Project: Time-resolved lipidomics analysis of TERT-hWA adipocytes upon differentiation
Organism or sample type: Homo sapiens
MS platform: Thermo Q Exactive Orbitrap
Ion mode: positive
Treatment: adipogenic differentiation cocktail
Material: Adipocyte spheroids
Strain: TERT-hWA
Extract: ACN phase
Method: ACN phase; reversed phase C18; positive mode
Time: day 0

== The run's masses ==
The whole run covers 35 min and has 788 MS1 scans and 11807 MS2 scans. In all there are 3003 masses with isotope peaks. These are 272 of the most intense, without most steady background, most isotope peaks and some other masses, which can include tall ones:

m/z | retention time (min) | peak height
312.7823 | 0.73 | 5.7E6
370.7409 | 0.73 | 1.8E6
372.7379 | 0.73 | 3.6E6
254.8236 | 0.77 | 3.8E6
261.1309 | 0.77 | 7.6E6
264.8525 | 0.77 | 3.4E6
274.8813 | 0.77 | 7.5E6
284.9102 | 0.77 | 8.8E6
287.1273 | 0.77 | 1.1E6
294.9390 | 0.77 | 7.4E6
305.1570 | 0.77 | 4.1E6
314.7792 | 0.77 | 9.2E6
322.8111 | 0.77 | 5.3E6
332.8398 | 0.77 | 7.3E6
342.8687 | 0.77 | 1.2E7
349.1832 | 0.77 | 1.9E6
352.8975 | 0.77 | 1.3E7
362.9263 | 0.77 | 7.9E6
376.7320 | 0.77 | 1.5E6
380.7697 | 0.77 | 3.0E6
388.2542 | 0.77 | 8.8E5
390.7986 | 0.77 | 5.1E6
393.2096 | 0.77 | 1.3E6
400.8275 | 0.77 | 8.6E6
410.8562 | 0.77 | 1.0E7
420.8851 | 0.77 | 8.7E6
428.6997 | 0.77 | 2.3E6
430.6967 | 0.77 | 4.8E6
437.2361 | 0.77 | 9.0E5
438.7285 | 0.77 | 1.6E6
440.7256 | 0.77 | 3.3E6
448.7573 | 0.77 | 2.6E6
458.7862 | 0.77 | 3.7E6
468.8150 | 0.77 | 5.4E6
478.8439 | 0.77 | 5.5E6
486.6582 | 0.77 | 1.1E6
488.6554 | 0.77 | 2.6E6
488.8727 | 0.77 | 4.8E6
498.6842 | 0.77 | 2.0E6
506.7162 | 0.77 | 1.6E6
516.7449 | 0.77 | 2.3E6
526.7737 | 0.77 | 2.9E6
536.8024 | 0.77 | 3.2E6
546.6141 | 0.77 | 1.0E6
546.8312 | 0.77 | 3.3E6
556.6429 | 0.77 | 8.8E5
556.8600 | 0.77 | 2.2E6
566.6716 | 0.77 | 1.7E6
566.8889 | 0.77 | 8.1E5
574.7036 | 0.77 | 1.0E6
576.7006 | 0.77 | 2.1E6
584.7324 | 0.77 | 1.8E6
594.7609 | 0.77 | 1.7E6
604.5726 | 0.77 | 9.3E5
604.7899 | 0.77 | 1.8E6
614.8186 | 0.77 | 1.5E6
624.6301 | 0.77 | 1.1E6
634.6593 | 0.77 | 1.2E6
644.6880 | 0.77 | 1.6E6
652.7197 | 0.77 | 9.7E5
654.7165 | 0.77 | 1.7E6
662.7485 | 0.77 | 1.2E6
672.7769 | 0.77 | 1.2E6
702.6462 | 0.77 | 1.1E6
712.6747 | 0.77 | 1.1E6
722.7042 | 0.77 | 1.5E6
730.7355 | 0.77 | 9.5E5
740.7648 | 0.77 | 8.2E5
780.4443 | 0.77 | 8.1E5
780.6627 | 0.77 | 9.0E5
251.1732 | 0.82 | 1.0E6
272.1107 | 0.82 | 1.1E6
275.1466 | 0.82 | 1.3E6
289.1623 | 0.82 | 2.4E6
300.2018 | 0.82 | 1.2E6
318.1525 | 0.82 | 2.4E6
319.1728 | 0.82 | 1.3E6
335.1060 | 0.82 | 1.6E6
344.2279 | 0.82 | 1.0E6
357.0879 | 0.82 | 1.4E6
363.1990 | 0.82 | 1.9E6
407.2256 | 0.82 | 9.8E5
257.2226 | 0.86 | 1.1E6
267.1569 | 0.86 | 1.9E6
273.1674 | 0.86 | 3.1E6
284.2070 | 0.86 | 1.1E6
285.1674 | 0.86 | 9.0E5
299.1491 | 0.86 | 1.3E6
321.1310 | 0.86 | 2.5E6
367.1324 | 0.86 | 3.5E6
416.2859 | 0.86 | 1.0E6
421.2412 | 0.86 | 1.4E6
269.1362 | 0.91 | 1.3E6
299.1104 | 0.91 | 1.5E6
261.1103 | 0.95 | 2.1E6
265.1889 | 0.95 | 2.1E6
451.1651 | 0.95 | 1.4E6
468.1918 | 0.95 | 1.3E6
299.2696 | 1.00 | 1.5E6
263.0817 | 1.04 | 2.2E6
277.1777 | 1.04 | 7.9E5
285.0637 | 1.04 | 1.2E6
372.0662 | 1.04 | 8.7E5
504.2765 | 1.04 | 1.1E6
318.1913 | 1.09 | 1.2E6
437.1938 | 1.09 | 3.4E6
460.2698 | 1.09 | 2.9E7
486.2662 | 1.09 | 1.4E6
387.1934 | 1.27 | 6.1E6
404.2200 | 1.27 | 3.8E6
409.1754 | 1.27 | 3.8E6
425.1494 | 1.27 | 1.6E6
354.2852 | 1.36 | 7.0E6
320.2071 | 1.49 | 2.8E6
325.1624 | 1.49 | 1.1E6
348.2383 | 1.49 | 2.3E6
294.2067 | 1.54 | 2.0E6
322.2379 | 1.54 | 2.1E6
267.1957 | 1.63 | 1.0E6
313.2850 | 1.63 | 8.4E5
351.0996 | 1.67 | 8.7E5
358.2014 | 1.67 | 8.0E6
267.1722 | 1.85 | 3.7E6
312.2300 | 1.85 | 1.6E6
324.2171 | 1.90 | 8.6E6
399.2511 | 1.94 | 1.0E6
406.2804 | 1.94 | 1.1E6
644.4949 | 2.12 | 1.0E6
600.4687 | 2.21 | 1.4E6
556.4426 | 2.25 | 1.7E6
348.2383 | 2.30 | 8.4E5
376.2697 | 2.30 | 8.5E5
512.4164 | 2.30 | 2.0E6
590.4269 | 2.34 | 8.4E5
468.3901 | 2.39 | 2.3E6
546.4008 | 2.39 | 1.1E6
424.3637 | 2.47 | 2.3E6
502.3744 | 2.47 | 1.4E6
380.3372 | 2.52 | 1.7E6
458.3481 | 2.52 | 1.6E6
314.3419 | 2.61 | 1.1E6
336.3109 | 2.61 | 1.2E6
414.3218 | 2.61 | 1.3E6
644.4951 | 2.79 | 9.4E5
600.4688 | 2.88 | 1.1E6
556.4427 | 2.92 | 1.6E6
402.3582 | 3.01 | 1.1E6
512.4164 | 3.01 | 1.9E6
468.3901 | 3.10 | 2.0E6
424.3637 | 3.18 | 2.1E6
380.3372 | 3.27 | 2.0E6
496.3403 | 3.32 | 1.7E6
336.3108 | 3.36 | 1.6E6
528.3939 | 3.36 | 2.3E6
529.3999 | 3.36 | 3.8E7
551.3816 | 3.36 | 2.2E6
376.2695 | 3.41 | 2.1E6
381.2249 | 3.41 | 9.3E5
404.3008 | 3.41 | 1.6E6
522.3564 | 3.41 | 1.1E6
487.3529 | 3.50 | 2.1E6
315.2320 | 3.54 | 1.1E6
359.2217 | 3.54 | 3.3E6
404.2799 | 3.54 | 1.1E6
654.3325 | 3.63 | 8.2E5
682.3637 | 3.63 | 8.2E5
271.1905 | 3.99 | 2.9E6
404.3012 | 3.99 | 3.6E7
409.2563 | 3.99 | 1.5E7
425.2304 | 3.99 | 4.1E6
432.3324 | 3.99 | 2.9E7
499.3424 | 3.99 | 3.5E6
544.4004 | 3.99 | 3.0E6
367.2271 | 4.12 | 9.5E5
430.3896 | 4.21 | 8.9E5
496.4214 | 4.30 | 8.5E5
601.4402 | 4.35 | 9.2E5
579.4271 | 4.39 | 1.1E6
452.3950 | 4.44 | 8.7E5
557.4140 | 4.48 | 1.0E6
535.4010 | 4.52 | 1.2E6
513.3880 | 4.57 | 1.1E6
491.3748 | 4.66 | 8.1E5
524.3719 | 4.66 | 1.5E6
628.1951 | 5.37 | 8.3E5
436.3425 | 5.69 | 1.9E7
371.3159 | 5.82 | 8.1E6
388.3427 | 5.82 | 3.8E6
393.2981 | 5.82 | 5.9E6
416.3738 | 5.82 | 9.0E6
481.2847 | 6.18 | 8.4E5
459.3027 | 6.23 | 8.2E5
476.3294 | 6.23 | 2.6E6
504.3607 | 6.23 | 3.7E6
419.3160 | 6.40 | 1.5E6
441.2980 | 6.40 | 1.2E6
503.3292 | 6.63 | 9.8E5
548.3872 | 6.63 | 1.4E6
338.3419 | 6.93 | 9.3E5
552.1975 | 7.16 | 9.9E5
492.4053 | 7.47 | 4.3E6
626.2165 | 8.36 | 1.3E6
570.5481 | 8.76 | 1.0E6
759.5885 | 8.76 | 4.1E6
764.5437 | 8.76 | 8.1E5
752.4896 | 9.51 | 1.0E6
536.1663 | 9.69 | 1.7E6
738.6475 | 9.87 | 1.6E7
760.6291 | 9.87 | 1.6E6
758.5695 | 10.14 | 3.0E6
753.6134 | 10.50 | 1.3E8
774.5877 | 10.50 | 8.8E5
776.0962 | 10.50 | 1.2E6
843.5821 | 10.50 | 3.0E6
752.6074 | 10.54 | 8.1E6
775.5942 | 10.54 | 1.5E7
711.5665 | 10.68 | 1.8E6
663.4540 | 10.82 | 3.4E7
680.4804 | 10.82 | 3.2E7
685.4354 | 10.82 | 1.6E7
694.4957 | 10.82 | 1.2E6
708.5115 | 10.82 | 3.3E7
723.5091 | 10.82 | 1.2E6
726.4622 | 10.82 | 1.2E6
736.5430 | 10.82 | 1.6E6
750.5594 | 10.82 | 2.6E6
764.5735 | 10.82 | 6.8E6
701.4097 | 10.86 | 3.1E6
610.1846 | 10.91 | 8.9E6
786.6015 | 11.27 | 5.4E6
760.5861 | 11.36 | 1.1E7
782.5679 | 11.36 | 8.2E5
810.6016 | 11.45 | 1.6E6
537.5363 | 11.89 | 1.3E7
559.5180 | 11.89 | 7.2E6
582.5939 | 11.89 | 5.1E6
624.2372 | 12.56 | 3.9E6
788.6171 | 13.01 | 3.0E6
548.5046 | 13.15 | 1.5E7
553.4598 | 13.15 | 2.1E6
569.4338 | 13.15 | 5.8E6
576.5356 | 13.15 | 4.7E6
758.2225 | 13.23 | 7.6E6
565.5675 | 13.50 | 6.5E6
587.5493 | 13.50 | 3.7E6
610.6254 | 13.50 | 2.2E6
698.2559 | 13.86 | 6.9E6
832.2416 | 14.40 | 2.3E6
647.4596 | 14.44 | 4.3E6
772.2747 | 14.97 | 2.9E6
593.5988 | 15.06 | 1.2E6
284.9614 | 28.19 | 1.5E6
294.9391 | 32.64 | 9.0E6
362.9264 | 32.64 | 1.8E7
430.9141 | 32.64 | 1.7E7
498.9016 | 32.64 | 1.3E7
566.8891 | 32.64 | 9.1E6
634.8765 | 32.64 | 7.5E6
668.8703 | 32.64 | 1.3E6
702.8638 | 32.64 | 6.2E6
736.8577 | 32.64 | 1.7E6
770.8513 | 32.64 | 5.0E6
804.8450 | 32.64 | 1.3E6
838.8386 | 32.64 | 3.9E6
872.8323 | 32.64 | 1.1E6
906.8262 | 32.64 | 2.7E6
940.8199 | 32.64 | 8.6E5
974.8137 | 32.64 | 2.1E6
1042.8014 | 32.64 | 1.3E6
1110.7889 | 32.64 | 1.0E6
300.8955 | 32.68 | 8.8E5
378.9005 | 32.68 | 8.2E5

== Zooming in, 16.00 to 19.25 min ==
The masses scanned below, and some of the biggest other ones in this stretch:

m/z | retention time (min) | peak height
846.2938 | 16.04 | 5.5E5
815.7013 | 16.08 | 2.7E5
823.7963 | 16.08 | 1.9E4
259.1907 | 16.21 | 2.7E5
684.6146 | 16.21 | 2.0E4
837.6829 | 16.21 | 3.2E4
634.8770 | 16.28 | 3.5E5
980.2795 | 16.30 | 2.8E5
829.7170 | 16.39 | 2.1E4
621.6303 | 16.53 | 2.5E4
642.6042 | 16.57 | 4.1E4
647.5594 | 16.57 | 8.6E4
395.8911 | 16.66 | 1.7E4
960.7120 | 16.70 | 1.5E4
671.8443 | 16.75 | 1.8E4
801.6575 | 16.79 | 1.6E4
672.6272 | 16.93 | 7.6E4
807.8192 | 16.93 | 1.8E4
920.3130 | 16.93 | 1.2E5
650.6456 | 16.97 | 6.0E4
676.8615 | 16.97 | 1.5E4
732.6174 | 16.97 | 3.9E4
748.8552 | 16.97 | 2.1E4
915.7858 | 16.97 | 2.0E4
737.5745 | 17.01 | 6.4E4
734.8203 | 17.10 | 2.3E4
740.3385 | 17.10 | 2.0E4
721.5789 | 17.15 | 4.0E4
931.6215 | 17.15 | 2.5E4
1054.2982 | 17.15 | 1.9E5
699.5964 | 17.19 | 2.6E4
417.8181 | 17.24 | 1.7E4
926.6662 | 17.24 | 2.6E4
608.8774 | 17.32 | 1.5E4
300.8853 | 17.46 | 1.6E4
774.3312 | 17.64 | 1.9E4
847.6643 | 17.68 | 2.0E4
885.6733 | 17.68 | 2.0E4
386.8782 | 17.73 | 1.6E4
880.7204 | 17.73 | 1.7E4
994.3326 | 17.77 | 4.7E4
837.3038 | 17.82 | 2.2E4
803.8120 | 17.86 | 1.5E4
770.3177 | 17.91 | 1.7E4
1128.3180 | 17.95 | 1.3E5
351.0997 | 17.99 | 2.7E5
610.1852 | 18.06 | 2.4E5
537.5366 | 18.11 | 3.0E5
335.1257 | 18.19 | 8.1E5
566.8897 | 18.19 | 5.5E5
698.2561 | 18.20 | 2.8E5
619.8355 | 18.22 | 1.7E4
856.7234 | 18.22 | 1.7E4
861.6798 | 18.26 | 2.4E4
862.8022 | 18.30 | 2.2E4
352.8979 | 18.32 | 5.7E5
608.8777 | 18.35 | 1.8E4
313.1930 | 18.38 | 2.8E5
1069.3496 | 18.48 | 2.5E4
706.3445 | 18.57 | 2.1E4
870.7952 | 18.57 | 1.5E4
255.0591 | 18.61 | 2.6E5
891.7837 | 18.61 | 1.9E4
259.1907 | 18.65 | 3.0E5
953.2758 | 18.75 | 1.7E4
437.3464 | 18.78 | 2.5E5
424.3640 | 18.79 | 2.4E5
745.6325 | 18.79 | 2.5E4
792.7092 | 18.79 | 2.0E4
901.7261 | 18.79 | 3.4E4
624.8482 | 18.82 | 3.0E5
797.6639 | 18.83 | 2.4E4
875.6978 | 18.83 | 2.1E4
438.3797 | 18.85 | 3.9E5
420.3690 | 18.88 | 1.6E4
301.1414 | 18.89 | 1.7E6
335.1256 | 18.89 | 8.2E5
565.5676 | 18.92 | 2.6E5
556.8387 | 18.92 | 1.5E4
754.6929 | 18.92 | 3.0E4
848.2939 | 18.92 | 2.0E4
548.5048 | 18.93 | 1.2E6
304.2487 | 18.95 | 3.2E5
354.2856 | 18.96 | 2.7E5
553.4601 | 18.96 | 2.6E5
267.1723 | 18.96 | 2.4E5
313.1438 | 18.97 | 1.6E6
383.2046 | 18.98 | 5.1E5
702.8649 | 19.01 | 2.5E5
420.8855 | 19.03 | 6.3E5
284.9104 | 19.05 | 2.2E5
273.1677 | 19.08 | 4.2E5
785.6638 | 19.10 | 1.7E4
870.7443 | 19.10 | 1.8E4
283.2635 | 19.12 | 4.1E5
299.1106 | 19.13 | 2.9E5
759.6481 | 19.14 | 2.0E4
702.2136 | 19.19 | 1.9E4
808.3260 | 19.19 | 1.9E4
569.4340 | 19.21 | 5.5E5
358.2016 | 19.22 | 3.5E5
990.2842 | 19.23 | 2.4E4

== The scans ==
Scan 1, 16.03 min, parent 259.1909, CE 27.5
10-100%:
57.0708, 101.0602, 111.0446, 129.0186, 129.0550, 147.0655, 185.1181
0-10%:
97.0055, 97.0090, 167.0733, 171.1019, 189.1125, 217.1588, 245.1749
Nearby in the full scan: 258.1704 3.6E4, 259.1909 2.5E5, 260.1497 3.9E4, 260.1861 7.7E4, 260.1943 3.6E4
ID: C14H27O4+; most likely C14H26O4 as [M+H]+. No structure assigned. Estimated probability 1.00.
Assigned peaks: m/z 245.1749 C13H25O4+ (loss of CH2); m/z 189.1125 C9H17O4+ (loss of C5H10); m/z 185.1181 C10H17O3+ (loss of C4H10O); m/z 171.1019 C9H15O3+ (loss of C5H12O); m/z 147.0655 C6H11O4+ (loss of C8H16); m/z 129.0550 C6H9O3+ (loss of C8H18O); m/z 111.0446 C6H7O2+; m/z 101.0602 C5H9O2+ (loss of C9H18O2); m/z 57.0708 C4H9+

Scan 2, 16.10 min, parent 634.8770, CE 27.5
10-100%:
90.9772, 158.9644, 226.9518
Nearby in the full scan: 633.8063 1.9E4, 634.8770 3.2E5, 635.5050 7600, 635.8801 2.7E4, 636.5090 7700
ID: Reads as salt cluster ion. Estimated probability 0.80.

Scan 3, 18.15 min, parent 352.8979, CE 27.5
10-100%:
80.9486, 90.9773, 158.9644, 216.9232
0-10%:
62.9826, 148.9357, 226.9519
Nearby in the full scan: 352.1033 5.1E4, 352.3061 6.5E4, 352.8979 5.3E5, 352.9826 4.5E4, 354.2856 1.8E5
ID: Reads as inorganic or metal-containing ion. Estimated probability 0.80.

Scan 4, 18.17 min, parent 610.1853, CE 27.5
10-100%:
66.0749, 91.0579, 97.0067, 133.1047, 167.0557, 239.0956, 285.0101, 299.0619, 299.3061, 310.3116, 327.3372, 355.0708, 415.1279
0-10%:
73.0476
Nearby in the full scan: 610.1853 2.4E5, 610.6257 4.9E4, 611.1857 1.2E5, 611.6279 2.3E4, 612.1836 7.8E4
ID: Reads as siloxane background ion. Estimated probability 0.95.

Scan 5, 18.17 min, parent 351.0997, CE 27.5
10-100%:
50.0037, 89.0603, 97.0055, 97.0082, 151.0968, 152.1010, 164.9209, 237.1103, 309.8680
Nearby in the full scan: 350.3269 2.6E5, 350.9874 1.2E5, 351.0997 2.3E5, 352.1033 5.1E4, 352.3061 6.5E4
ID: Ion formula C19H20KO4+; adduct and structure open. Another ion of the same compound would help confirm this. The spectrum may be mixed.

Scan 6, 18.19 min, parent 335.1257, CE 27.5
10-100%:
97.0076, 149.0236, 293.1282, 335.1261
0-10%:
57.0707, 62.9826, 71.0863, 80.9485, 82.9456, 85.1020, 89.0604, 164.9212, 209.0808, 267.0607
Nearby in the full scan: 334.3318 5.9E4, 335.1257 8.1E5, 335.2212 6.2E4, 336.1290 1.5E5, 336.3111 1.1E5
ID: Ion formula C19H20NaO4+; adduct and structure open. Another ion of the same compound would help confirm this.

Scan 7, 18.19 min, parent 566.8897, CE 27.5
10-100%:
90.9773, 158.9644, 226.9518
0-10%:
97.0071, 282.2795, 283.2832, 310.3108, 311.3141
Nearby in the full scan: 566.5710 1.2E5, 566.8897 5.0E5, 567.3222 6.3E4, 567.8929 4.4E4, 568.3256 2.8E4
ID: Reads as salt cluster ion. Estimated probability 0.82.

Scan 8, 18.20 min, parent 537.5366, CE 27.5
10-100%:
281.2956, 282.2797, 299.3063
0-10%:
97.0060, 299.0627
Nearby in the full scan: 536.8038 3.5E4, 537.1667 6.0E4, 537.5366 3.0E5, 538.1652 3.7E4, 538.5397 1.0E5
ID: Likely N-[2-(hexadecanoylamino)ethyl]hexadecanamide, CCCCCCCCCCCCCCCC(=O)NCCNC(=O)CCCCCCCCCCCCCCC or a close isomer (C34H68N2O2, [M+H]+). Estimated probability 0.72.
Assigned peaks: m/z 299.3063 C18H39N2O+; m/z 282.2797 C18H36NO+; m/z 281.2956 C18H37N2+

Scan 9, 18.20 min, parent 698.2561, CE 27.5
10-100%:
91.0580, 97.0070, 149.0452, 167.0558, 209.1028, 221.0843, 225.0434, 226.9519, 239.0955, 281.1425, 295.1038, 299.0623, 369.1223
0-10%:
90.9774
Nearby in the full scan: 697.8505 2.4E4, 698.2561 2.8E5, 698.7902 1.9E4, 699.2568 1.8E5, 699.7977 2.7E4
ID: Reads as siloxane background ion. Estimated probability 0.95.

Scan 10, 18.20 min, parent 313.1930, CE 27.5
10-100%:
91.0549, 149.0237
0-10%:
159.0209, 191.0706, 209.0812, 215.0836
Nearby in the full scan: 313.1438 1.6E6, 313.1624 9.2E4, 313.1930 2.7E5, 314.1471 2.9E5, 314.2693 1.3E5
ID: Fragments with one fitting formula: 91.0549 C7H7+. Formula candidates: C17H30O3P+, score 0.42. The spectrum may be mixed.

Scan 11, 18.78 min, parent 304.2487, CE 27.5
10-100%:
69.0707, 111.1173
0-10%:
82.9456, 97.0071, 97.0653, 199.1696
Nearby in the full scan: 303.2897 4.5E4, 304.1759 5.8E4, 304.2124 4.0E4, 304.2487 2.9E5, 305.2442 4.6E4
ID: [M+NH4]+ of C16H30O4, probably 2,2,4-Trimethyl-1,3-pentadienol diisobutyrate, CC(C)C(=O)OCC(C)(C)C(OC(=O)C(C)C)C(C)C. Estimated probability 0.87. Class: Carboxylic acids and derivatives.
Chance of each structure for C16H30O4 [M+NH4]+: 2,2,4-Trimethyl-1,3-pentadienol diisobutyrate, CC(C)C(=O)OCC(C)(C)C(OC(=O)C(C)C)C(C)C, p=0.87; (3-butanoyloxy-2,2,4-trimethylpentyl) butanoate, CCCC(=O)OCC(C)(C)C(OC(=O)CCC)C(C)C, p=0.04; none of these, p=0.09
Assigned peaks: m/z 199.1696 C12H23O2+ (loss of C4H11NO2); m/z 111.1173 C8H15+ (loss of C8H19NO4); m/z 97.0653 C6H9O+; m/z 69.0707 C5H9+

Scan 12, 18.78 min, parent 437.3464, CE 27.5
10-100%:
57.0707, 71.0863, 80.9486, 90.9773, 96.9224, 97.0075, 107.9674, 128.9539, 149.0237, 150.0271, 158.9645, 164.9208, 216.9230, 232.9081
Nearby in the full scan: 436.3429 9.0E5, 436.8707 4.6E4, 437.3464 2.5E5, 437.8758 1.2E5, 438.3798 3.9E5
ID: Ion formula C26H46NO4+; adduct and structure open. The selected precursor is its M+1 isotope peak.

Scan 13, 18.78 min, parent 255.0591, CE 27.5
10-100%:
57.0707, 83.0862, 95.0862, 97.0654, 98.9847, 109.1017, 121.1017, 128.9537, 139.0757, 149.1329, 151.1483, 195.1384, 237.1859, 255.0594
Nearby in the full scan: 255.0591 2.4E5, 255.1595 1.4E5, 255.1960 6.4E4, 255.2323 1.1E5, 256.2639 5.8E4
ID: Unassigned. The spectrum may be mixed.

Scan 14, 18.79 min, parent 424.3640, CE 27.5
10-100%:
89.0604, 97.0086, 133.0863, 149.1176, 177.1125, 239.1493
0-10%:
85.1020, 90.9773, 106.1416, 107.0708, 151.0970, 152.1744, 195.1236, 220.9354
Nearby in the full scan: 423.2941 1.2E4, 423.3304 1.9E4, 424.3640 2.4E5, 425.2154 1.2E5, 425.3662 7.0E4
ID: Likely Laureth-5, CCCCCCCCCCCCOCCOCCOCCOCCOCCO or a close isomer (C22H46O6, [M+NH4]+). Estimated probability 0.76. Class: Organooxygen compounds.
Chance of each structure for C22H46O6 [M+NH4]+: Laureth-5, CCCCCCCCCCCCOCCOCCOCCOCCOCCO, p=0.48; CCCCCCCCCCC(C)OCCOCCOCCOCCOCCO, p=0.17; CCCCCCCCCC(CC)OCCOCCOCCOCCOCCO, p=0.09; CCCCCCCC(CCCC)OCCOCCOCCOCCOCCO, p=0.04; none of these, p=0.22
Assigned peaks: m/z 239.1493 C10H23O6+ (loss of C12H27N); m/z 195.1236 C8H19O5+; m/z 151.0970 C6H15O4+; m/z 149.1176 C7H17O3+; m/z 107.0708 C4H11O3+; m/z 85.1020 C6H13+

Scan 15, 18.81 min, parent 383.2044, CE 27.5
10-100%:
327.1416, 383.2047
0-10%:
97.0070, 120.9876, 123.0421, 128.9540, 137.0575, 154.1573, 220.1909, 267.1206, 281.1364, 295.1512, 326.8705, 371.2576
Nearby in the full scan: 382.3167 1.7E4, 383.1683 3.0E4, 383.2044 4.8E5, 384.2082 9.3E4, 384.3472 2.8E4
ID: [M+Na]+ of C18H32O7, probably Tributyl citrate, CCCCOC(=O)CC(O)(CC(=O)OCCCC)C(=O)OCCCC. Estimated probability 0.82.
Chance of each structure for C18H32O7 [M+Na]+: Tributyl citrate, CCCCOC(=O)CC(O)(CC(=O)OCCCC)C(=O)OCCCC, p=0.82; tris(2-methylpropyl) 2-hydroxypropane-1,2,3-tricarboxylate, CC(C)COC(=O)CC(O)(CC(=O)OCC(C)C)C(=O)OCC(C)C, p=0.05; none of these, p=0.13
Assigned peaks: m/z 383.2047 precursor; m/z 327.1416 C14H24NaO7+ (loss of C4H8); m/z 281.1364 C13H22NaO5+ (loss of C5H10O2); m/z 267.1206 C12H20NaO5+ (loss of C6H12O2); m/z 137.0575 C6H10NaO2+; m/z 123.0421 C5H8NaO2+

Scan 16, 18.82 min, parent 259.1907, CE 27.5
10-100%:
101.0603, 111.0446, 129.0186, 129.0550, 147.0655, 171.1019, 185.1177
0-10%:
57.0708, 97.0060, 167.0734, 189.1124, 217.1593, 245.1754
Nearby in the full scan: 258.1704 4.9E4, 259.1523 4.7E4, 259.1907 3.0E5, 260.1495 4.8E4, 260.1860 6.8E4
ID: C14H27O4+; most likely C14H26O4 as [M+H]+. No structure assigned. Estimated probability 1.00. Class: Fatty Acyls.
Assigned peaks: m/z 245.1754 C13H25O4+ (loss of CH2); m/z 189.1124 C9H17O4+ (loss of C5H10); m/z 185.1177 C10H17O3+ (loss of C4H10O); m/z 171.1019 C9H15O3+ (loss of C5H12O); m/z 147.0655 C6H11O4+ (loss of C8H16); m/z 129.0550 C6H9O3+ (loss of C8H18O); m/z 111.0446 C6H7O2+; m/z 101.0603 C5H9O2+ (loss of C9H18O2); m/z 57.0708 C4H9+

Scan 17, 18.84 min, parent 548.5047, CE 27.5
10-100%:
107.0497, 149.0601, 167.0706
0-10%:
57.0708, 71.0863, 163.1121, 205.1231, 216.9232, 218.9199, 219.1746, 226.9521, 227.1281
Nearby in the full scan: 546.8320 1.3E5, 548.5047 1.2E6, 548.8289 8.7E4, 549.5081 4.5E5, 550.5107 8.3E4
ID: Likely Irganox 1076, CCCCCCCCCCCCCCCCCCOC(=O)CCc1cc(C(C)(C)C)c(O)c(C(C)(C)C)c1 or a close isomer (C35H62O3, [M+NH4]+). Estimated probability 0.83.
Assigned peaks: m/z 219.1746 C15H23O+; m/z 205.1231 C13H17O2+; m/z 167.0706 C9H11O3+; m/z 163.1121 C11H15O+; m/z 149.0601 C9H9O2+; m/z 107.0497 C7H7O+; m/z 71.0863 C5H11+; m/z 57.0708 C4H9+

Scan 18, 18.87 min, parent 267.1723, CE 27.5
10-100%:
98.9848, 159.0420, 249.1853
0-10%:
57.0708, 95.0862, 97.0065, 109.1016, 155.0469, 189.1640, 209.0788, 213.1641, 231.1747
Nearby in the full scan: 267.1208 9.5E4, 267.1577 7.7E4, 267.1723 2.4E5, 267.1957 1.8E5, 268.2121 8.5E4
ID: Tentatively Tributyl phosphate, CCCCOP(=O)(OCCCC)OCCCC (C12H27O4P, [M+H]+). Estimated probability 0.55. Class: Organic phosphoric acids and derivatives. This scan alone may not settle the call. The spectrum may be mixed.
Chance of each structure for C12H27O4P [M+H]+: Tributyl phosphate, CCCCOP(=O)(OCCCC)OCCCC, p=0.55; Triisobutyl phosphate, CC(C)COP(=O)(OCC(C)C)OCC(C)C, p=0.05; none of these, p=0.40
Assigned peaks: m/z 155.0469 C4H12O4P+ (loss of C8H16); m/z 109.1016 C8H13+; m/z 98.9848 H4O4P+ (loss of C12H24); m/z 95.0862 C7H11+; m/z 57.0708 C4H9+

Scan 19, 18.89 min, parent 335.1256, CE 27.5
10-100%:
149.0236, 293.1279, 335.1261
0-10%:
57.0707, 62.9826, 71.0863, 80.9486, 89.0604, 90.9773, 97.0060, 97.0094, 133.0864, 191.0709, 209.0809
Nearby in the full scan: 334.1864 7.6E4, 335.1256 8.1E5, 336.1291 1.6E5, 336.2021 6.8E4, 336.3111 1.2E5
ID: Ion formula C19H20NaO4+; adduct and structure open. Another ion of the same compound would help confirm this.

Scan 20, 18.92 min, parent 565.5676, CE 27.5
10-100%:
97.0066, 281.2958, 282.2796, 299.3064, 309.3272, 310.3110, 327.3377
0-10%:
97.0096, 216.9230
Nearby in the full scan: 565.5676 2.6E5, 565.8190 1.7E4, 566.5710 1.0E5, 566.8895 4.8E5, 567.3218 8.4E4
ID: Likely N-[2-(hexadecanoylamino)ethyl]octadecanamide, CCCCCCCCCCCCCCCCCC(=O)NCCNC(=O)CCCCCCCCCCCCCCC or a close isomer (C36H72N2O2, [M+H]+). Estimated probability 0.73.
Assigned peaks: m/z 327.3377 C20H43N2O+; m/z 310.3110 C20H40NO+; m/z 309.3272 C20H41N2+; m/z 299.3064 C18H39N2O+; m/z 282.2796 C18H36NO+; m/z 281.2958 C18H37N2+

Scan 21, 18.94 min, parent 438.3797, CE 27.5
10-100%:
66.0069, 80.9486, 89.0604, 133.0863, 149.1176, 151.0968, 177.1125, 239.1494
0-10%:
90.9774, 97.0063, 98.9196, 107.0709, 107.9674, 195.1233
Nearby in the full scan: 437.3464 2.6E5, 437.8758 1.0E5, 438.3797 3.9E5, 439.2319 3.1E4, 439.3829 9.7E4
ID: C23H52NO6+; most likely C23H48O6 as [M+NH4]+. No structure assigned. Estimated probability 0.85.
Chance of each structure for C23H48O6 [M+NH4]+: 2-[2-[2-[2-(2-tridecoxyethoxy)ethoxy]ethoxy]ethoxy]ethanol, CCCCCCCCCCCCCOCCOCCOCCOCCOCCO, p=0.20; CCCCCCCCCCCC(C)OCCOCCOCCOCCOCCO (in silico), p=0.08; none of these, p=0.72
Assigned peaks: m/z 239.1494 C10H23O6+ (loss of C13H29N); m/z 195.1233 C8H19O5+; m/z 151.0968 C6H15O4+; m/z 149.1176 C7H17O3+; m/z 107.0709 C4H11O3+

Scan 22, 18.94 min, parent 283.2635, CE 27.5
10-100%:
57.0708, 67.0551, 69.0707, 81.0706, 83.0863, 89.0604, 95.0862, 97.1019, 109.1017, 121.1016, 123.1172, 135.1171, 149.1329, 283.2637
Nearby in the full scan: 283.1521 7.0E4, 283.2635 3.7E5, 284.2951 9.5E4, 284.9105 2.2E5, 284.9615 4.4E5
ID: C18H35O2+; most likely C18H34O2 as [M+H]+. No structure assigned. Estimated probability 0.80.
Assigned peaks: m/z 283.2637 precursor; m/z 149.1329 C11H17+; m/z 135.1171 C10H15+; m/z 123.1172 C9H15+ (loss of C9H20O2); m/z 121.1016 C9H13+; m/z 109.1017 C8H13+ (loss of C10H22O2); m/z 97.1019 C7H13+ (loss of C11H22O2); m/z 95.0862 C7H11+ (loss of C11H24O2); m/z 83.0863 C6H11+; m/z 81.0706 C6H9+; m/z 69.0707 C5H9+; m/z 67.0551 C5H7+; m/z 57.0708 C4H9+

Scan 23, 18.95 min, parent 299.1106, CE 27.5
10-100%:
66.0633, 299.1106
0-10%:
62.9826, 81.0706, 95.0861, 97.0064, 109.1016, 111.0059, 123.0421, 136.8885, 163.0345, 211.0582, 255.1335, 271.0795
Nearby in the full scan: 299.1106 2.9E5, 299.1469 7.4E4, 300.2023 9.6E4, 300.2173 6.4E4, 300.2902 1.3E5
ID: Ion formula C12H20NaO7+; adduct and structure open.

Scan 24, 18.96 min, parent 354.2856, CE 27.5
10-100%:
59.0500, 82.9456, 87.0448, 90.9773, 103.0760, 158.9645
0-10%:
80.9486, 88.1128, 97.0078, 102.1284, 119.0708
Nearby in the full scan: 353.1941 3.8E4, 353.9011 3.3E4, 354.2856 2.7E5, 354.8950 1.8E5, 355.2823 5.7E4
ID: Tentatively CCCCOCCOCCOCOCCOCCOCCCC (C17H36O6, [M+NH4]+). Estimated probability 0.61.
Chance of each structure for C17H36O6 [M+NH4]+: CCCCOCCOCCOCOCCOCCOCCCC, p=0.61; none of these, p=0.39
Assigned peaks: m/z 119.0708 C5H11O3+; m/z 103.0760 C5H11O2+; m/z 87.0448 C4H7O2+; m/z 59.0500 C3H7O+

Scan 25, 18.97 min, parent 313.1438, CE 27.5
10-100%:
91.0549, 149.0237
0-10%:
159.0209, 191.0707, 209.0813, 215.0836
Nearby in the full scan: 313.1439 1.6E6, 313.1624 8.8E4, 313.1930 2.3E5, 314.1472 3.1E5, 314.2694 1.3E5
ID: Likely Benzyl butyl phthalate, CCCCOC(=O)c1ccccc1C(=O)OCc1ccccc1 or a close isomer (C19H20O4, [M+H]+). Estimated probability 0.83.
Assigned peaks: m/z 209.0813 C11H13O4+ (loss of C8H8); m/z 191.0707 C11H11O3+ (loss of C8H10O); m/z 149.0237 C8H5O3+ (loss of C11H16O); m/z 91.0549 C7H7+

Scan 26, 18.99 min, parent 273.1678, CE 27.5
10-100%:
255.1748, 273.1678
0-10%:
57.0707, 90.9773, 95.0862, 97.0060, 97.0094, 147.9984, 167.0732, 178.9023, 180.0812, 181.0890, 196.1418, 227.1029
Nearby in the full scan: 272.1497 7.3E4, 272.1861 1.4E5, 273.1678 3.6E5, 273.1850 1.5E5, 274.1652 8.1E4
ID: Ion formula C12H26NaO5+; adduct and structure open. Another ion of the same compound would help confirm this.

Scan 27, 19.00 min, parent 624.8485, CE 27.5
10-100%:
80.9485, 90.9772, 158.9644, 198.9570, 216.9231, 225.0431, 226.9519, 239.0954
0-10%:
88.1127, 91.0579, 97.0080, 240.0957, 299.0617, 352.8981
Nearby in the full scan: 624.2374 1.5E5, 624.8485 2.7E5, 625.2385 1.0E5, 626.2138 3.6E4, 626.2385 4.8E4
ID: Reads as inorganic or metal-containing ion. Estimated probability 0.80.

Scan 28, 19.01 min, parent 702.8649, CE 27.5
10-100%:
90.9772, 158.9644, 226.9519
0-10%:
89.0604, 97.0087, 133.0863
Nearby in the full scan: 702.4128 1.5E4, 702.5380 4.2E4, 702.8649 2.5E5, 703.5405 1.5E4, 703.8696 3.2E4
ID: Fragments with one fitting formula: 133.0863 C6H13O3+, 89.0604 C4H9O2+.

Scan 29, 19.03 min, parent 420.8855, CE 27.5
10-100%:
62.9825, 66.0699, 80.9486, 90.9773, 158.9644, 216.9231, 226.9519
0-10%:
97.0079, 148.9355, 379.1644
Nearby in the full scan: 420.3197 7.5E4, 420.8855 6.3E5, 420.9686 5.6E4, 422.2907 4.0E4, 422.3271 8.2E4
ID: Reads as inorganic or metal-containing ion. Estimated probability 0.80.

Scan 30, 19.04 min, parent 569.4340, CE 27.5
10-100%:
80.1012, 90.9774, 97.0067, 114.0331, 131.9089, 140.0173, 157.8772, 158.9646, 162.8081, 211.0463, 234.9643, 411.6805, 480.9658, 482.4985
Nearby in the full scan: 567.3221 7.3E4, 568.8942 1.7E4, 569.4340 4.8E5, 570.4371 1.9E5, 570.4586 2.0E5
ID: Ion formula C35H62KO3+; adduct and structure open. Another ion of the same compound would help confirm this. Much of the strong signal is not assigned to this ion.

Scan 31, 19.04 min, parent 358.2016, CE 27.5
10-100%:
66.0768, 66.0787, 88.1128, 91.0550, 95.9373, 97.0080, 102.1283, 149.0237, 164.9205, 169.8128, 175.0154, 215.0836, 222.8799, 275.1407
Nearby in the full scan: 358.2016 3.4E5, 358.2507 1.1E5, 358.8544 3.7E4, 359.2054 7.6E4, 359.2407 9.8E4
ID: Ion formula probably C21H28NO4+. This scan alone may not settle the call. Much of the strong signal is not assigned to this ion.

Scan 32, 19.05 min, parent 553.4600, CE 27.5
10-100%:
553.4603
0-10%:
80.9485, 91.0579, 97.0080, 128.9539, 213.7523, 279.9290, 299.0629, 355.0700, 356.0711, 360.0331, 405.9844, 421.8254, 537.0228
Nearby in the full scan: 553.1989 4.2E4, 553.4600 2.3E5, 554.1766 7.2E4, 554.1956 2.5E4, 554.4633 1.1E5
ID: Ion formula C35H62NaO3+; adduct and structure open. Another ion of the same compound would help confirm this.

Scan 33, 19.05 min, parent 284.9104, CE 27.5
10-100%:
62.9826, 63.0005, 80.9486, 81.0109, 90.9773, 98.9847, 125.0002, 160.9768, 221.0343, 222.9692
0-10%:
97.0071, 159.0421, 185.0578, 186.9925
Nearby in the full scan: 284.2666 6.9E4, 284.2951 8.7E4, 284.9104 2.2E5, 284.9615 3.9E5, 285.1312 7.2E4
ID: Reads as inorganic or metal-containing ion. This scan alone may not settle the call. Estimated probability 0.78. The spectrum may be mixed.

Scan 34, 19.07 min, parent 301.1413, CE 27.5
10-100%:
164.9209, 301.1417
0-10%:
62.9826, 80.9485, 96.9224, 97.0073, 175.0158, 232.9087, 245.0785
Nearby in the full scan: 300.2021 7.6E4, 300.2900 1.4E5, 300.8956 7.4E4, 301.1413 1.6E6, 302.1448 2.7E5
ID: Ion formula probably C16H22NaO4+. This scan alone may not settle the call.

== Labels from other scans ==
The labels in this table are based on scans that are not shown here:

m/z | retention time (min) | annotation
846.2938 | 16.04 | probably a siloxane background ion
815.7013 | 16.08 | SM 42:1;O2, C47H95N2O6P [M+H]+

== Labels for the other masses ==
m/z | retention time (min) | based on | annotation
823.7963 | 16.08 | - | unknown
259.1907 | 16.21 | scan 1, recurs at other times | probably C14H26O4 [M+H]+ (perhaps background, or a peak's tail)
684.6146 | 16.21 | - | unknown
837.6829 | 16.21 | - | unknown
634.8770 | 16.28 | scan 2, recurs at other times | probably a salt cluster ion (perhaps background, or a peak's tail)
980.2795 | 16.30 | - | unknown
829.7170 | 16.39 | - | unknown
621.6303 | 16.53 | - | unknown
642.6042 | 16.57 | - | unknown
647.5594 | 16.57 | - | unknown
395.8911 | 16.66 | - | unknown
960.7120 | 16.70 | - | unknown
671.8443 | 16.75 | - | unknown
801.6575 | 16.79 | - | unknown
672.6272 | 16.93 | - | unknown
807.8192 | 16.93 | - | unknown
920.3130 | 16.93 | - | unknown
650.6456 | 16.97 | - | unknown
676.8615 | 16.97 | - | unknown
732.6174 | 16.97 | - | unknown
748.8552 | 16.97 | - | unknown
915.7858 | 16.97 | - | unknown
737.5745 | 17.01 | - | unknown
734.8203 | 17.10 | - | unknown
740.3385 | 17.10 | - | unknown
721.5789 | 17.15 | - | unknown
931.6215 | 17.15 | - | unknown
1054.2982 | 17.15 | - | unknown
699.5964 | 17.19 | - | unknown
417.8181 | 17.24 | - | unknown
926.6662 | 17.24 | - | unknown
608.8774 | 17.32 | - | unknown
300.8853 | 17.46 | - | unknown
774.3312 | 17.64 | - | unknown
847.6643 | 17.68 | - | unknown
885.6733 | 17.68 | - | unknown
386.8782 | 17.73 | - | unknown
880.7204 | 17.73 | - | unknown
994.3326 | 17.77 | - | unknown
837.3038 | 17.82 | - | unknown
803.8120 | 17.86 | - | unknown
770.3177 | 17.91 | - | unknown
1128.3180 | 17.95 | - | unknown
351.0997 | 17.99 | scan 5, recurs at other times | probably C19H20KO4+ (the spectrum may be mixed) (perhaps background, or a peak's tail)
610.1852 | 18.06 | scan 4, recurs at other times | probably a siloxane background ion (perhaps background, or a peak's tail)
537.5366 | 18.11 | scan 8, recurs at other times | likely N-[2-(hexadecanoylamino)ethyl]hexadecanamide or an isomer, C34H68N2O2 [M+H]+, usually a lab contaminant (perhaps background, or a peak's tail)
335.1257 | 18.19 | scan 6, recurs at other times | probably C19H20NaO4+ (perhaps background, or a peak's tail)
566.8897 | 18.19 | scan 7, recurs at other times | probably a salt cluster ion (perhaps background, or a peak's tail)
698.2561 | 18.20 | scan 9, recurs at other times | probably a siloxane background ion (perhaps background, or a peak's tail)
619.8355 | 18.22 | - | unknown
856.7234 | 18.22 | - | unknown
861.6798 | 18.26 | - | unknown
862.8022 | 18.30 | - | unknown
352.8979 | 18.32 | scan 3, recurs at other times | probably an inorganic or metal-containing ion (perhaps background, or a peak's tail)
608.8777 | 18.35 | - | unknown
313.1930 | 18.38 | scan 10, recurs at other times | unknown (perhaps background, or a peak's tail)
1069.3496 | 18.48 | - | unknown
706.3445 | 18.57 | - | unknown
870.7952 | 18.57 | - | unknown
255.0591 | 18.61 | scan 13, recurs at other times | unknown (perhaps background, or a peak's tail)
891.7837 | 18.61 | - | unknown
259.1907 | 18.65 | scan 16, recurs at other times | probably C14H26O4 [M+H]+ (perhaps background, or a peak's tail)
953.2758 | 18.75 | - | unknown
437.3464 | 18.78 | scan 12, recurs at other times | perhaps an isotope peak of C26H46NO4+ (perhaps background, or a peak's tail)
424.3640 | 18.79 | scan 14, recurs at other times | likely Laureth-5 or an isomer, C22H46O6 [M+NH4]+, usually a lab contaminant (perhaps background, or a peak's tail)
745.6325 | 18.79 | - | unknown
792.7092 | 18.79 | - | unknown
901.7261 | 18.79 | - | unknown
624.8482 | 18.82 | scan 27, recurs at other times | probably an inorganic or metal-containing ion (perhaps background, or a peak's tail)
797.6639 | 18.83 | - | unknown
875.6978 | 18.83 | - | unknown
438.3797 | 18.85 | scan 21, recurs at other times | probably C23H48O6 [M+NH4]+ (perhaps background, or a peak's tail)
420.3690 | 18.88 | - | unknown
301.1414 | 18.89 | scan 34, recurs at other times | tentatively C16H22NaO4+ (perhaps background, or a peak's tail)
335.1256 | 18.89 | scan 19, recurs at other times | probably C19H20NaO4+ (perhaps background, or a peak's tail)
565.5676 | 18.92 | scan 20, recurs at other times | likely N-[2-(hexadecanoylamino)ethyl]octadecanamide or an isomer, C36H72N2O2 [M+H]+, usually a lab contaminant (perhaps background, or a peak's tail)
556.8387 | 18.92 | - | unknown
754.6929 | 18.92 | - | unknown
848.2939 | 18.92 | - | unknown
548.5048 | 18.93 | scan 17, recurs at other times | likely Irganox 1076 or an isomer, C35H62O3 [M+NH4]+, usually a lab contaminant (perhaps background, or a peak's tail)
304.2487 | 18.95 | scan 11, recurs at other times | likely 2,2,4-Trimethyl-1,3-pentadienol diisobutyrate, C16H30O4 [M+NH4]+, usually a lab contaminant (perhaps background, or a peak's tail)
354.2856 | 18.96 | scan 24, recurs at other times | tentatively CCCCOCCOCCOCOCCOCCOCCCC, C17H36O6 [M+NH4]+, usually a lab contaminant (perhaps background, or a peak's tail)
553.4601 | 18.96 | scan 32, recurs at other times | probably C35H62NaO3+ (perhaps background, or a peak's tail)
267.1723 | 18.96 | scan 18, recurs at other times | tentatively Tributyl phosphate, C12H27O4P [M+H]+ (the spectrum may be mixed), usually a lab contaminant (perhaps background, or a peak's tail)
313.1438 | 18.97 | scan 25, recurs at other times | likely Benzyl butyl phthalate or an isomer, C19H20O4 [M+H]+, usually a lab contaminant (perhaps background, or a peak's tail)
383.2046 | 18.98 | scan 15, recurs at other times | likely Tributyl citrate, C18H32O7 [M+Na]+, usually a lab contaminant (perhaps background, or a peak's tail)
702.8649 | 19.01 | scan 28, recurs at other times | unknown (perhaps background, or a peak's tail)
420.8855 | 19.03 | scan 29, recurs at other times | probably an inorganic or metal-containing ion (perhaps background, or a peak's tail)
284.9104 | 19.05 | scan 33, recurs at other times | probably an inorganic or metal-containing ion (perhaps background, or a peak's tail)
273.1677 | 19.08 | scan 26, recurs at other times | probably C12H26NaO5+ (perhaps background, or a peak's tail)
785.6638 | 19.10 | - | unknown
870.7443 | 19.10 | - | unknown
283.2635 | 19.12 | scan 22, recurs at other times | probably C18H34O2 [M+H]+ (perhaps background, or a peak's tail)
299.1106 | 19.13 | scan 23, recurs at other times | probably C12H20NaO7+ (perhaps background, or a peak's tail)
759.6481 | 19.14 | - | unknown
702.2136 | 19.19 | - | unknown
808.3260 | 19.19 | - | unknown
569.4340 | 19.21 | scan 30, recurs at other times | probably C35H62KO3+ (the spectrum may be mixed) (perhaps background, or a peak's tail)
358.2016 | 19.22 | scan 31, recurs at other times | tentatively C21H28NO4+ (the spectrum may be mixed) (perhaps background, or a peak's tail)
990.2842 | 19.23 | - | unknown